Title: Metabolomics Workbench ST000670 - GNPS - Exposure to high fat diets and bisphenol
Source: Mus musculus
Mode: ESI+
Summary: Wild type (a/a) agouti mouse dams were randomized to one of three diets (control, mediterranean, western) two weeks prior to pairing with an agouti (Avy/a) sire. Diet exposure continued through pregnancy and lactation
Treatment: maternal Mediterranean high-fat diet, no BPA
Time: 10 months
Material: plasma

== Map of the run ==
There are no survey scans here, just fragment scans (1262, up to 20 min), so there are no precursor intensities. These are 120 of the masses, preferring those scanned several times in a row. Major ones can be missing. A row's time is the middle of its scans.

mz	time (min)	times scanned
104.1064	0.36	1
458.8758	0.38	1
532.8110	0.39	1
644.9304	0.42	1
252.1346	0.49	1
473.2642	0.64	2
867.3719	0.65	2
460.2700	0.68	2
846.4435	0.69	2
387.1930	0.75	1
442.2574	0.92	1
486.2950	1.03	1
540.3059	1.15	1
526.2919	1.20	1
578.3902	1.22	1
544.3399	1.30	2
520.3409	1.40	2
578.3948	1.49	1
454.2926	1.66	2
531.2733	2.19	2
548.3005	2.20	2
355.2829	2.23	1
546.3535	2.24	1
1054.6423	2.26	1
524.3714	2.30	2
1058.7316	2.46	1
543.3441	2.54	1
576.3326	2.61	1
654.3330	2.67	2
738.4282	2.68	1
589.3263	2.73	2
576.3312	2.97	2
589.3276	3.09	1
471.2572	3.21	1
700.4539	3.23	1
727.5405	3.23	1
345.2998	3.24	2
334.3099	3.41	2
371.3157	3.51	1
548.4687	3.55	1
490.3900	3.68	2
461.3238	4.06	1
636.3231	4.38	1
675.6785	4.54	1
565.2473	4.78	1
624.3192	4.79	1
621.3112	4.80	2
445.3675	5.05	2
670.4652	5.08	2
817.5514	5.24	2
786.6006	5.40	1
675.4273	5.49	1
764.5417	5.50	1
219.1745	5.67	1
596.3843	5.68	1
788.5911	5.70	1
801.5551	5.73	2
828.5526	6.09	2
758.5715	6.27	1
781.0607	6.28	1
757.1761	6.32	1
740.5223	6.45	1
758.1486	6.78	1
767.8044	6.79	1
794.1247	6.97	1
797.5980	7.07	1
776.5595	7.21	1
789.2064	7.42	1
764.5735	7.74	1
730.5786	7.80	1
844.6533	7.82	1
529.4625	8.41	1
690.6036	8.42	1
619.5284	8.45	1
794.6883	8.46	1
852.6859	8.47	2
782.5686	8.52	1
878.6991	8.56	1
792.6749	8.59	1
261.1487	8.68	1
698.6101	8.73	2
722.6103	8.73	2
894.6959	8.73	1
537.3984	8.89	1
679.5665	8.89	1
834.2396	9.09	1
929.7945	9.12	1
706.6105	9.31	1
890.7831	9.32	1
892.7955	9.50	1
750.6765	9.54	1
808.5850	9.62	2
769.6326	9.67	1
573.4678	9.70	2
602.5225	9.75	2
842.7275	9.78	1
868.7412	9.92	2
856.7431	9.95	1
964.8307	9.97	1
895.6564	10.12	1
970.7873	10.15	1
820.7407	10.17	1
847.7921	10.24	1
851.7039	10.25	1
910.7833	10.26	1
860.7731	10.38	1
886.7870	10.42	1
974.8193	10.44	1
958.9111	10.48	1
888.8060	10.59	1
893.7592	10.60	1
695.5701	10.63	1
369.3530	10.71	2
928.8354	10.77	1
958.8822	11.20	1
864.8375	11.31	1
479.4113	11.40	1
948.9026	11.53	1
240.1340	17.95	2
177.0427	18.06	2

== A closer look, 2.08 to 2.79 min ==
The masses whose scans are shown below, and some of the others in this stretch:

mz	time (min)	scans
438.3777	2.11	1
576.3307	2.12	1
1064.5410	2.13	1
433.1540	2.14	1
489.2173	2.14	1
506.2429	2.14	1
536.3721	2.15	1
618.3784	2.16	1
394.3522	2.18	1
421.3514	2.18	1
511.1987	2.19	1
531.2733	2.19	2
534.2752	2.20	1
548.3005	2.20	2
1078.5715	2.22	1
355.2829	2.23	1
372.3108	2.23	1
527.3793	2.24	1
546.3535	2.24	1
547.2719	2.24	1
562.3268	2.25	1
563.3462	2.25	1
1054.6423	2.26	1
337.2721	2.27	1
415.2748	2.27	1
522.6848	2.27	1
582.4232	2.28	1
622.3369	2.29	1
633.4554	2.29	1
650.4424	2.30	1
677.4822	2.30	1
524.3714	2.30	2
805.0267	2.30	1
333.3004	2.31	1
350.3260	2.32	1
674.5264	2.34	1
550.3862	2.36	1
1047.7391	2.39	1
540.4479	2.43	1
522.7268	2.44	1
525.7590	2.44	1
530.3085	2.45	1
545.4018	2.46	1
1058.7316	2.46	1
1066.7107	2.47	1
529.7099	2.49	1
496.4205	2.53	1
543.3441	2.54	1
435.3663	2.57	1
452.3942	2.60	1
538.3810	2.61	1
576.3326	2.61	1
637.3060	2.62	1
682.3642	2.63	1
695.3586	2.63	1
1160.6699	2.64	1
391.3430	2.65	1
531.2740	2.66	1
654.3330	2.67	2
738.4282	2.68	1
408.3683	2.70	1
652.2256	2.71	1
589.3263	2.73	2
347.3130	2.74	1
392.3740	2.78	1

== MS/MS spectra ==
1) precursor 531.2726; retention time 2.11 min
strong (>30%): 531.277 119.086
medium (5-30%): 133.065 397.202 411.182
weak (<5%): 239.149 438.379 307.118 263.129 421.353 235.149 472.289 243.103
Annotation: Tentative composition C33H39O6+. Another ion of the same compound would help confirm this. Estimated probability 0.74.
Peaks:
  m/z 119.086 C9H11+
  m/z 133.065 C9H9O+
  m/z 235.149 C18H19+
  m/z 239.149 C10H23O6+
  m/z 263.129 C15H19O4+
  m/z 307.118 C16H19O6+
  m/z 397.202 C24H29O5+
  m/z 411.182 C24H27O6+
  m/z 531.277 C33H39O6+ precursor

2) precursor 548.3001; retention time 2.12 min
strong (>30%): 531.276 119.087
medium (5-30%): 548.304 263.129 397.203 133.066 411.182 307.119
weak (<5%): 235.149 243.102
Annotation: Ion C33H42NO6+, likely [M+NH4]+ of C33H38O6; structure open. Estimated probability 0.90.
Peaks:
  m/z 119.087 C9H11+
  m/z 133.066 C9H9O+
  m/z 263.129 C15H19O4+
  m/z 307.119 C16H19O6+
  m/z 397.203 C24H29O5+
  m/z 411.182 C24H27O6+
  m/z 531.276 C33H39O6+
  m/z 548.304 C33H42NO6+ precursor

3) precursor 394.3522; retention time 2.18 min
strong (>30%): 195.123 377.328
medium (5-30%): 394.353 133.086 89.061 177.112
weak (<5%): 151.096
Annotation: Ion C21H48NO5+, likely [M+NH4]+ of C21H44O5; structure open. Estimated probability 0.95. Likely class: Organooxygen compounds.
Chance of each structure for C21H44O5 [M+NH4]+:
  2-[2-[2-(2-tridecoxyethoxy)ethoxy]ethoxy]ethanol, CCCCCCCCCCCCCOCCOCCOCCOCCO 0.26
  2-[2-[2-[2-(11-methyldodecoxy)ethoxy]ethoxy]ethoxy]ethanol, CC(C)CCCCCCCCCCOCCOCCOCCOCCO 0.03
  none of these 0.71
Peaks:
  m/z 195.123 C8H19O5+
  m/z 377.328 C21H45O5+
  m/z 394.353 C21H48NO5+ precursor

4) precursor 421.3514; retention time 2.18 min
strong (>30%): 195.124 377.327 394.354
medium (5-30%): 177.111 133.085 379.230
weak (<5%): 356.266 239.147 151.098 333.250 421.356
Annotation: Ion C23H49O6+, likely [M+H]+ of C23H48O6; structure open. Estimated probability 0.89. Likely class: Organooxygen compounds.
Chance of each structure for C23H48O6 [M+H]+:
  2-[2-[2-[2-(2-tridecoxyethoxy)ethoxy]ethoxy]ethoxy]ethanol, CCCCCCCCCCCCCOCCOCCOCCOCCOCCO 0.50
  CC(C)CCCCCCCCCCOCCOCCOCCOCCOCCO 0.06
  none of these 0.44
Peaks:
  m/z 195.124 C8H19O5+
  m/z 377.327 C21H45O5+
  m/z 421.356 C23H49O6+ precursor

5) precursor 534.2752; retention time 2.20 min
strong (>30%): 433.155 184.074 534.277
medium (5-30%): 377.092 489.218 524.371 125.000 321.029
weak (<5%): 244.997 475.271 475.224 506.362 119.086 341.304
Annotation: Ranked ion formulas (unconfirmed): C29H41KN3O4+, score 0.69. The first would be C29H41N3O4 as [M+K]+. If C29H41KN3O4+: assigned product ions: 489.218 C27H34KN2O4+, 433.155 C23H26KN2O4+, 377.092 C19H18KN2O4+, 321.029 C15H10KN2O4+, 244.997 C9H6KN2O4+, 125.000 C4H6KO2+. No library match.

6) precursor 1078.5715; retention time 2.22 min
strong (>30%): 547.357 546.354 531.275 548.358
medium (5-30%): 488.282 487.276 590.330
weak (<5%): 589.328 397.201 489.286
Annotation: Appears at about the same time as scan 2, and the two masses fit one molecule, C33H38O6, as [M+NH4]+ there and [2M+NH4]+ here. That would make the ion C66H80NO12+.

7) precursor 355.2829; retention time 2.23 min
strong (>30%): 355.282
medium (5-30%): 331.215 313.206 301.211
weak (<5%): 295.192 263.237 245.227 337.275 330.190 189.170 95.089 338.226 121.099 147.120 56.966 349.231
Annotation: Ion formula C19H40NaO4+; adduct and structure open. Another ion of the same compound would help confirm this.

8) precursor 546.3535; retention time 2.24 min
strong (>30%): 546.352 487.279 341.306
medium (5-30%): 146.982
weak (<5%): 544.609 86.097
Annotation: Likely the lipid LPC 18:0 (C26H54NO7P, [M+Na]+). Estimated probability 0.74.
Peaks:
  m/z 146.982 C2H5NaO4P+
  m/z 341.306 C21H41O3+
  m/z 487.279 C23H45NaO7P+
  m/z 546.352 C26H54NNaO7P+ precursor

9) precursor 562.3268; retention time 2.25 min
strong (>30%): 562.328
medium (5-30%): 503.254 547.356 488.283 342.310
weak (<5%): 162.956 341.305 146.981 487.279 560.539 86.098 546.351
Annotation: Elutes with scan 8, and together they fit one molecule, C26H54NO7P, as [M+Na]+ there and [M+K]+ here. Tentatively the lipid LPC 18:0 (C26H54NO7P, [M+K]+).

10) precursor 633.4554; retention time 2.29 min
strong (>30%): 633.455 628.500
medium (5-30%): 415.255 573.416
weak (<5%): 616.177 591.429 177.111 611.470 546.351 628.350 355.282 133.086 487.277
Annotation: Tentative composition C32H66NaO10+. Another ion of the same compound would help confirm this.

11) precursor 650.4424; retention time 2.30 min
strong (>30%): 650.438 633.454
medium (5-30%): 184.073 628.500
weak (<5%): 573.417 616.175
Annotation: Tentative composition C33H65NO9P+.

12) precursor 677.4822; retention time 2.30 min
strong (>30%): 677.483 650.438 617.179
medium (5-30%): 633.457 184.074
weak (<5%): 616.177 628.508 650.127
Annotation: Tentative composition C34H70NaO11+. Another ion of the same compound would help confirm this.

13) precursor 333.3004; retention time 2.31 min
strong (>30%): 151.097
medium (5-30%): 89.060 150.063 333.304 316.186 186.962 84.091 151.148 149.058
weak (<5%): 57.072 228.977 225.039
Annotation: Ion C19H41O4+, likely [M+H]+ of C19H40O4; structure open. Estimated probability 0.91. Likely class: Organooxygen compounds. This scan alone may not settle the call.
Chance of each structure for C19H40O4 [M+H]+:
  2-[2-(2-tridecoxyethoxy)ethoxy]ethanol, CCCCCCCCCCCCCOCCOCCOCCO 0.43
  2-[2-[2-(11-methyldodecoxy)ethoxy]ethoxy]ethanol, CC(C)CCCCCCCCCCOCCOCCOCCO 0.03
  2-[2-(2-tridecan-2-yloxyethoxy)ethoxy]ethanol, CCCCCCCCCCCC(C)OCCOCCOCCO 0.03
  none of these 0.51
Peaks:
  m/z 151.097 C6H15O4+
  m/z 151.148 C11H19+
  m/z 333.304 C19H41O4+ precursor

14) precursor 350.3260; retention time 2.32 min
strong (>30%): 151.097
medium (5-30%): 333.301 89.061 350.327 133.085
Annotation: Elutes with scan 13, and the two masses fit one molecule, C19H40O4, as [M+H]+ there and [M+NH4]+ here. Likely 2-[2-(2-tridecoxyethoxy)ethoxy]ethanol, CCCCCCCCCCCCCOCCOCCOCCO or a close isomer (C19H40O4, [M+NH4]+). Estimated probability 0.72. Likely class: Organooxygen compounds.
Peaks:
  m/z 151.097 C6H15O4+
  m/z 333.301 C19H41O4+
  m/z 350.327 C19H44NO4+ precursor

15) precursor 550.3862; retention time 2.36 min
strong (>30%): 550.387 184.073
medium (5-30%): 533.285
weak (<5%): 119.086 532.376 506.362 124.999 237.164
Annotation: Likely the lipid LPC 20:1 (C28H56NO7P, [M+H]+). Estimated probability 0.77.
Peaks:
  m/z 119.086 C9H11+
  m/z 184.073 C5H15NO4P+
  m/z 532.376 C28H55NO6P+
  m/z 550.387 C28H57NO7P+ precursor

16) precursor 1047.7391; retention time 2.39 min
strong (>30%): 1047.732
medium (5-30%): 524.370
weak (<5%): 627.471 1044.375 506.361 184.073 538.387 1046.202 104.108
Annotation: Ion formula C52H109N2O14P2+; adduct and structure open.

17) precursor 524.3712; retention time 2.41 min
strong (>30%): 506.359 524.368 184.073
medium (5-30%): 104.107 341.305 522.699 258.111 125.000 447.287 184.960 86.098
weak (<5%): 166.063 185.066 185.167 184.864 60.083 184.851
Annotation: Appears at about the same time as scan 8, and the two masses fit one molecule, C26H54NO7P, as [M+Na]+ there and [M+H]+ here. lysophosphatidylcholine; LPC 18:0; C26H54NO7P; [M+H]+.
Peaks:
  m/z 86.098 C5H12N+
  m/z 104.107 C5H14NO+
  m/z 125.000 C2H6O4P+
  m/z 166.063 C5H13NO3P+
  m/z 184.073 C5H15NO4P+
  m/z 258.111 C8H21NO6P+
  m/z 341.305 C21H41O3+
  m/z 447.287 C23H44O6P+
  m/z 506.359 C26H53NO6P+
  m/z 524.368 C26H55NO7P+ precursor

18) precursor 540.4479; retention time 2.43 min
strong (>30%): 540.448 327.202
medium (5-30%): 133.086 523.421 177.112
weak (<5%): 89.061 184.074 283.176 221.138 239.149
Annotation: Ion C28H62NO8+, likely [M+NH4]+ of C28H58O8; structure open. Estimated probability 0.87.
Chance of each structure for C28H58O8 [M+NH4]+:
  CCCCCCCCCCCCCCOCCOCCOCCOCCOCCOCCOCCO 0.26
  CCCCCCCCCCCCC(C)OCCOCCOCCOCCOCCOCCOCCO (in silico) 0.06
  none of these 0.68
Peaks:
  m/z 327.202 C14H31O8+
  m/z 523.421 C28H59O8+
  m/z 540.448 C28H62NO8+ precursor

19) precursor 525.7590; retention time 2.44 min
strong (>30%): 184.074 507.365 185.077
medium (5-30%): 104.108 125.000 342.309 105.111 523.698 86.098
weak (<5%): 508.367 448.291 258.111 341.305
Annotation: Fragments with one fitting formula: 104.108 C5H14NO+, 86.098 C5H12N+. No formula scored well. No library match.

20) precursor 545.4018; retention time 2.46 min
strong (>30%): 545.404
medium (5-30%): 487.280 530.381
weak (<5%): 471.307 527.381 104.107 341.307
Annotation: Comes out with scan 18, and the two masses fit one molecule, C28H58O8, as [M+NH4]+ there and [M+Na]+ here. The ion is then C28H58NaO8+.

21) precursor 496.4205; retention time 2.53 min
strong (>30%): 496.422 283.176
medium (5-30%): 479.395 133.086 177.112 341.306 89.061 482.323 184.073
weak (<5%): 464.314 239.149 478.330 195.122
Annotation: Ion C26H58NO7+, likely [M+NH4]+ of C26H54O7; structure open. Estimated probability 0.98. Likely class: Organooxygen compounds.
Peaks:
  m/z 283.176 C12H27O7+
  m/z 479.395 C26H55O7+
  m/z 496.422 C26H58NO7+ precursor

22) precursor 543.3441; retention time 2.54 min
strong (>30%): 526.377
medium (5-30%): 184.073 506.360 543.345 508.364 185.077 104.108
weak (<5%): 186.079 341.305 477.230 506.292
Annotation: Tentative composition C27H53NaO7P+. Another ion of the same compound would help confirm this. Some main peaks are unassigned, so the spectrum may be mixed.

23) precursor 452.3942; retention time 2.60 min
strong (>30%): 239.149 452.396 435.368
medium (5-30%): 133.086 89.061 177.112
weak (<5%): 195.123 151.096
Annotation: Ion C24H54NO6+, likely [M+NH4]+ of C24H50O6; structure open. Estimated probability 0.98. Likely class: Organooxygen compounds.
Chance of each structure for C24H50O6 [M+NH4]+:
  CCCCCCCCCCCCCCOCCOCCOCCOCCOCCO 0.43
  CCCCCCCCCCCCC(C)OCCOCCOCCOCCOCCO (in silico) 0.05
  none of these 0.52
Peaks:
  m/z 239.149 C10H23O6+
  m/z 435.368 C24H51O6+
  m/z 452.396 C24H54NO6+ precursor

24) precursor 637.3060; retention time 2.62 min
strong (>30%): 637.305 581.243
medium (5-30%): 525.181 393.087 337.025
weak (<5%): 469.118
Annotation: Tentative composition C33H51O8P2+. Another ion of the same compound would help confirm this. Estimated probability 0.76.
Peaks:
  m/z 393.087 C15H23O8P2+
  m/z 469.118 C21H27O8P2+
  m/z 525.181 C25H35O8P2+
  m/z 581.243 C29H43O8P2+
  m/z 637.305 C33H51O8P2+ precursor

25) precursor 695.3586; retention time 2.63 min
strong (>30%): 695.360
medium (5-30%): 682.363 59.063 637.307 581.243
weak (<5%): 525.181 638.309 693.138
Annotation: Tentative composition C35H57N2O8P2+. Another ion of the same compound would help confirm this.

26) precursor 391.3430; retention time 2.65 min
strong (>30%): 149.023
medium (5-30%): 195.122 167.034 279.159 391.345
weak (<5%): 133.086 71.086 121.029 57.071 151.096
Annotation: Tentative composition C22H47O5+. This scan alone may not settle the call.

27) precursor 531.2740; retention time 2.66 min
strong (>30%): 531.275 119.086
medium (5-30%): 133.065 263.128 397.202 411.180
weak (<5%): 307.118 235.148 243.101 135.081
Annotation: Tentative composition C33H39O6+. Another ion of the same compound would help confirm this. Estimated probability 0.52.
Peaks:
  m/z 119.086 C9H11+
  m/z 133.065 C9H9O+
  m/z 235.148 C18H19+
  m/z 263.128 C15H19O4+
  m/z 307.118 C16H19O6+
  m/z 397.202 C24H29O5+
  m/z 411.180 C24H27O6+
  m/z 531.275 C33H39O6+ precursor

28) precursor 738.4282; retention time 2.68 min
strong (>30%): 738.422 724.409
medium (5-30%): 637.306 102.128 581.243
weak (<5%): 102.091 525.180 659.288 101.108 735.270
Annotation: Fragments with one fitting formula: 102.128 C6H16N+. Ranked ion formulas (unconfirmed): C35H64NO15+, score 0.33. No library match.

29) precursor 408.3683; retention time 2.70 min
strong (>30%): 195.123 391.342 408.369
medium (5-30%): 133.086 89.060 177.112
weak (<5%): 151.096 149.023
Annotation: [M+NH4]+ of C22H46O5; a weak lead is 2-[2-[2-(2-tetradecoxyethoxy)ethoxy]ethoxy]ethanol, CCCCCCCCCCCCCCOCCOCCOCCOCCO or something close to it. Estimated probability 0.51. Likely class: Organooxygen compounds.
Peaks:
  m/z 195.123 C8H19O5+
  m/z 391.342 C22H47O5+
  m/z 408.369 C22H50NO5+ precursor

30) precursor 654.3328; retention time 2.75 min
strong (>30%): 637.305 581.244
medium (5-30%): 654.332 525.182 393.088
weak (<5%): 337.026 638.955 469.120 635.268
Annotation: Tentatively CC(C)(C)c1ccc(OP2(=O)OCC3(CO2)COP(=O)(Oc2ccc(C(C)(C)C)cc2C(C)(C)C)OC3)c(C(C)(C)C)c1 (C33H50O8P2, [M+NH4]+). Estimated probability 0.63.
Chance of each structure for C33H50O8P2 [M+NH4]+:
  CC(C)(C)c1ccc(OP2(=O)OCC3(CO2)COP(=O)(Oc2ccc(C(C)(C)C)cc2C(C)(C)C)OC3)c(C(C)(C)C)c1 0.63
  none of these 0.37
Peaks:
  m/z 393.088 C15H23O8P2+
  m/z 525.182 C25H35O8P2+
  m/z 581.244 C29H43O8P2+
  m/z 637.305 C33H51O8P2+
  m/z 654.332 C33H54NO8P2+ precursor

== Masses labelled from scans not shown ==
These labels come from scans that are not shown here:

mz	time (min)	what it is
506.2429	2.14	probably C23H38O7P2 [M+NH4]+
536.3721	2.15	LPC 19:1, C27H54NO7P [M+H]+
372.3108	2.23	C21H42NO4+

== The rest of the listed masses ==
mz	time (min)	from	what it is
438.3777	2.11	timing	probably [M+NH4]+ of the molecule that gives 421.3514 (C23H48O6)
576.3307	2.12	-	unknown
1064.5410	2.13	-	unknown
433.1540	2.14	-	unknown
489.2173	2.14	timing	probably [M+H]+ of the molecule that gives 506.2429 (C23H38O7P2)
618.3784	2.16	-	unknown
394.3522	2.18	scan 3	probably C21H44O5 [M+NH4]+, in a PEG-type series, so probably a contaminant
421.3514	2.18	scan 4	probably C23H48O6 [M+H]+
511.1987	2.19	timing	probably [M+Na]+ of the molecule that gives 506.2429 (C23H38O7P2)
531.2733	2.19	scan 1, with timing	probably [M+H]+ of the molecule that gives 548.3005 (C33H38O6)
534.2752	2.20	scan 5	unknown
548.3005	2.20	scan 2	probably C33H38O6 [M+NH4]+
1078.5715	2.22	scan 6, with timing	probably [2M+NH4]+ of the molecule that gives 548.3005 (C33H38O6)
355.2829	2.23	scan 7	probably C19H40NaO4+
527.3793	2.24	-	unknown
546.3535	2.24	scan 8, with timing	probably [M+Na]+ of the molecule that gives 524.3714 (LPC 18:0)
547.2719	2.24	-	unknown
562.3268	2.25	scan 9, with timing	probably [M+K]+ of the molecule that gives 524.3714 (LPC 18:0)
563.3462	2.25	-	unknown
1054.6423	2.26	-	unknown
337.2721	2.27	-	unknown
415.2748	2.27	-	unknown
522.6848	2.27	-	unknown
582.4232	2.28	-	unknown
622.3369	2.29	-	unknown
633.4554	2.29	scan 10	tentatively C32H66NaO10+
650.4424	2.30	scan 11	tentatively C33H65NO9P+
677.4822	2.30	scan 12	tentatively C34H70NaO11+
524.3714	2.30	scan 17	LPC 18:0, C26H54NO7P [M+H]+
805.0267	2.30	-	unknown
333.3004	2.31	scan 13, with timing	probably [M+H]+ of the molecule that gives 350.3260 (likely 2-[2-(2-tridecoxyethoxy)ethoxy]ethanol or an isomer), usually a lab contaminant
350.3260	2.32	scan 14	likely 2-[2-(2-tridecoxyethoxy)ethoxy]ethanol or an isomer, C19H40O4 [M+NH4]+, usually a lab contaminant
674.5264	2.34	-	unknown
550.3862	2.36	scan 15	likely LPC 20:1, C28H56NO7P [M+H]+
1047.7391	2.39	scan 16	probably C52H109N2O14P2+
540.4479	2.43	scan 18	probably C28H58O8 [M+NH4]+
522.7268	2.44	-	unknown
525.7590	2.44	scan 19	unknown
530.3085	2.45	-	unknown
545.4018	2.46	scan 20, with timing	probably [M+Na]+ of the molecule that gives 540.4479 (C28H58O8)
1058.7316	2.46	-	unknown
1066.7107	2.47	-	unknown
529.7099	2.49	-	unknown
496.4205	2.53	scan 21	probably C26H54O7 [M+NH4]+
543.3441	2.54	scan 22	tentatively C27H53NaO7P+ (the spectrum may be mixed)
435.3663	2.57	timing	probably [M+H]+ of the molecule that gives 452.3942 (C24H50O6)
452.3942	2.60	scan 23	probably C24H50O6 [M+NH4]+
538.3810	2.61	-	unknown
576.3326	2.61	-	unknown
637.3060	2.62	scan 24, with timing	probably [M+H]+ of the molecule that gives 654.3330 (C33H50O8P2), usually a lab contaminant
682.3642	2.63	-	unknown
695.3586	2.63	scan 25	tentatively C35H57N2O8P2+
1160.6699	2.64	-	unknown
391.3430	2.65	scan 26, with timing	probably [M+H]+ of the molecule that gives 408.3683 (C22H46O5), usually a lab contaminant
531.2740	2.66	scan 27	tentatively C33H39O6+
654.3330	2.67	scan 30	tentatively CC(C)(C)c1ccc(OP2(=O)OCC3(CO2)COP(=O)(Oc2ccc(C(C)(C)C)cc2C(C)(C)C)OC3)c(C(C)(C)C)c1, C33H50O8P2 [M+NH4]+, usually a lab contaminant
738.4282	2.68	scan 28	unknown
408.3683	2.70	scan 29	tentatively 2-[2-[2-(2-tetradecoxyethoxy)ethoxy]ethoxy]ethanol or an isomer, C22H46O5 [M+NH4]+, usually a lab contaminant
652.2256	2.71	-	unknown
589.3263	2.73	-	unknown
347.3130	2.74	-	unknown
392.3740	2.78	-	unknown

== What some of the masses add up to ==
- At 2.14 min, 3 masses probably come from one molecule, C23H38O7P2: 506.2429 [M+NH4]+, 489.2173 [M+H]+ and 511.1987 [M+Na]+.
- At 2.18 min, 2 masses probably come from one molecule, C23H48O6: 421.3514 [M+H]+ and 438.3777 [M+NH4]+.
- At 2.20 min, 3 masses probably come from one molecule, C33H38O6: 548.3005 [M+NH4]+, 531.2733 [M+H]+ and 1078.5715 [2M+NH4]+.
- At 2.30 min, 3 masses probably come from one molecule, LPC 18:0 (C26H54NO7P): 524.3714 [M+H]+, 546.3535 [M+Na]+ and 562.3268 [M+K]+.
- At 2.32 min, 2 masses probably come from one molecule, likely 2-[2-(2-tridecoxyethoxy)ethoxy]ethanol or an isomer (C19H40O4), usually a lab contaminant: 350.3260 [M+NH4]+ and 333.3004 [M+H]+.
- At 2.43 min, 2 masses probably come from one molecule, C28H58O8: 540.4479 [M+NH4]+ and 545.4018 [M+Na]+.
- At 2.60 min, 2 masses probably come from one molecule, C24H50O6: 452.3942 [M+NH4]+ and 435.3663 [M+H]+.
- At 2.67 min, 2 masses probably come from one molecule, tentatively CC(C)(C)c1ccc(OP2(=O)OCC3(CO2)COP(=O)(Oc2ccc(C(C)(C)C)cc2C(C)(C)C)OC3)c(C(C)(C)C)c1 (C33H50O8P2), usually a lab contaminant: 654.3330 [M+NH4]+ and 637.3060 [M+H]+.
- At 2.70 min, 2 masses probably come from one molecule, tentatively 2-[2-[2-(2-tetradecoxyethoxy)ethoxy]ethoxy]ethanol or an isomer (C22H46O5), usually a lab contaminant: 408.3683 [M+NH4]+ and 391.3430 [M+H]+.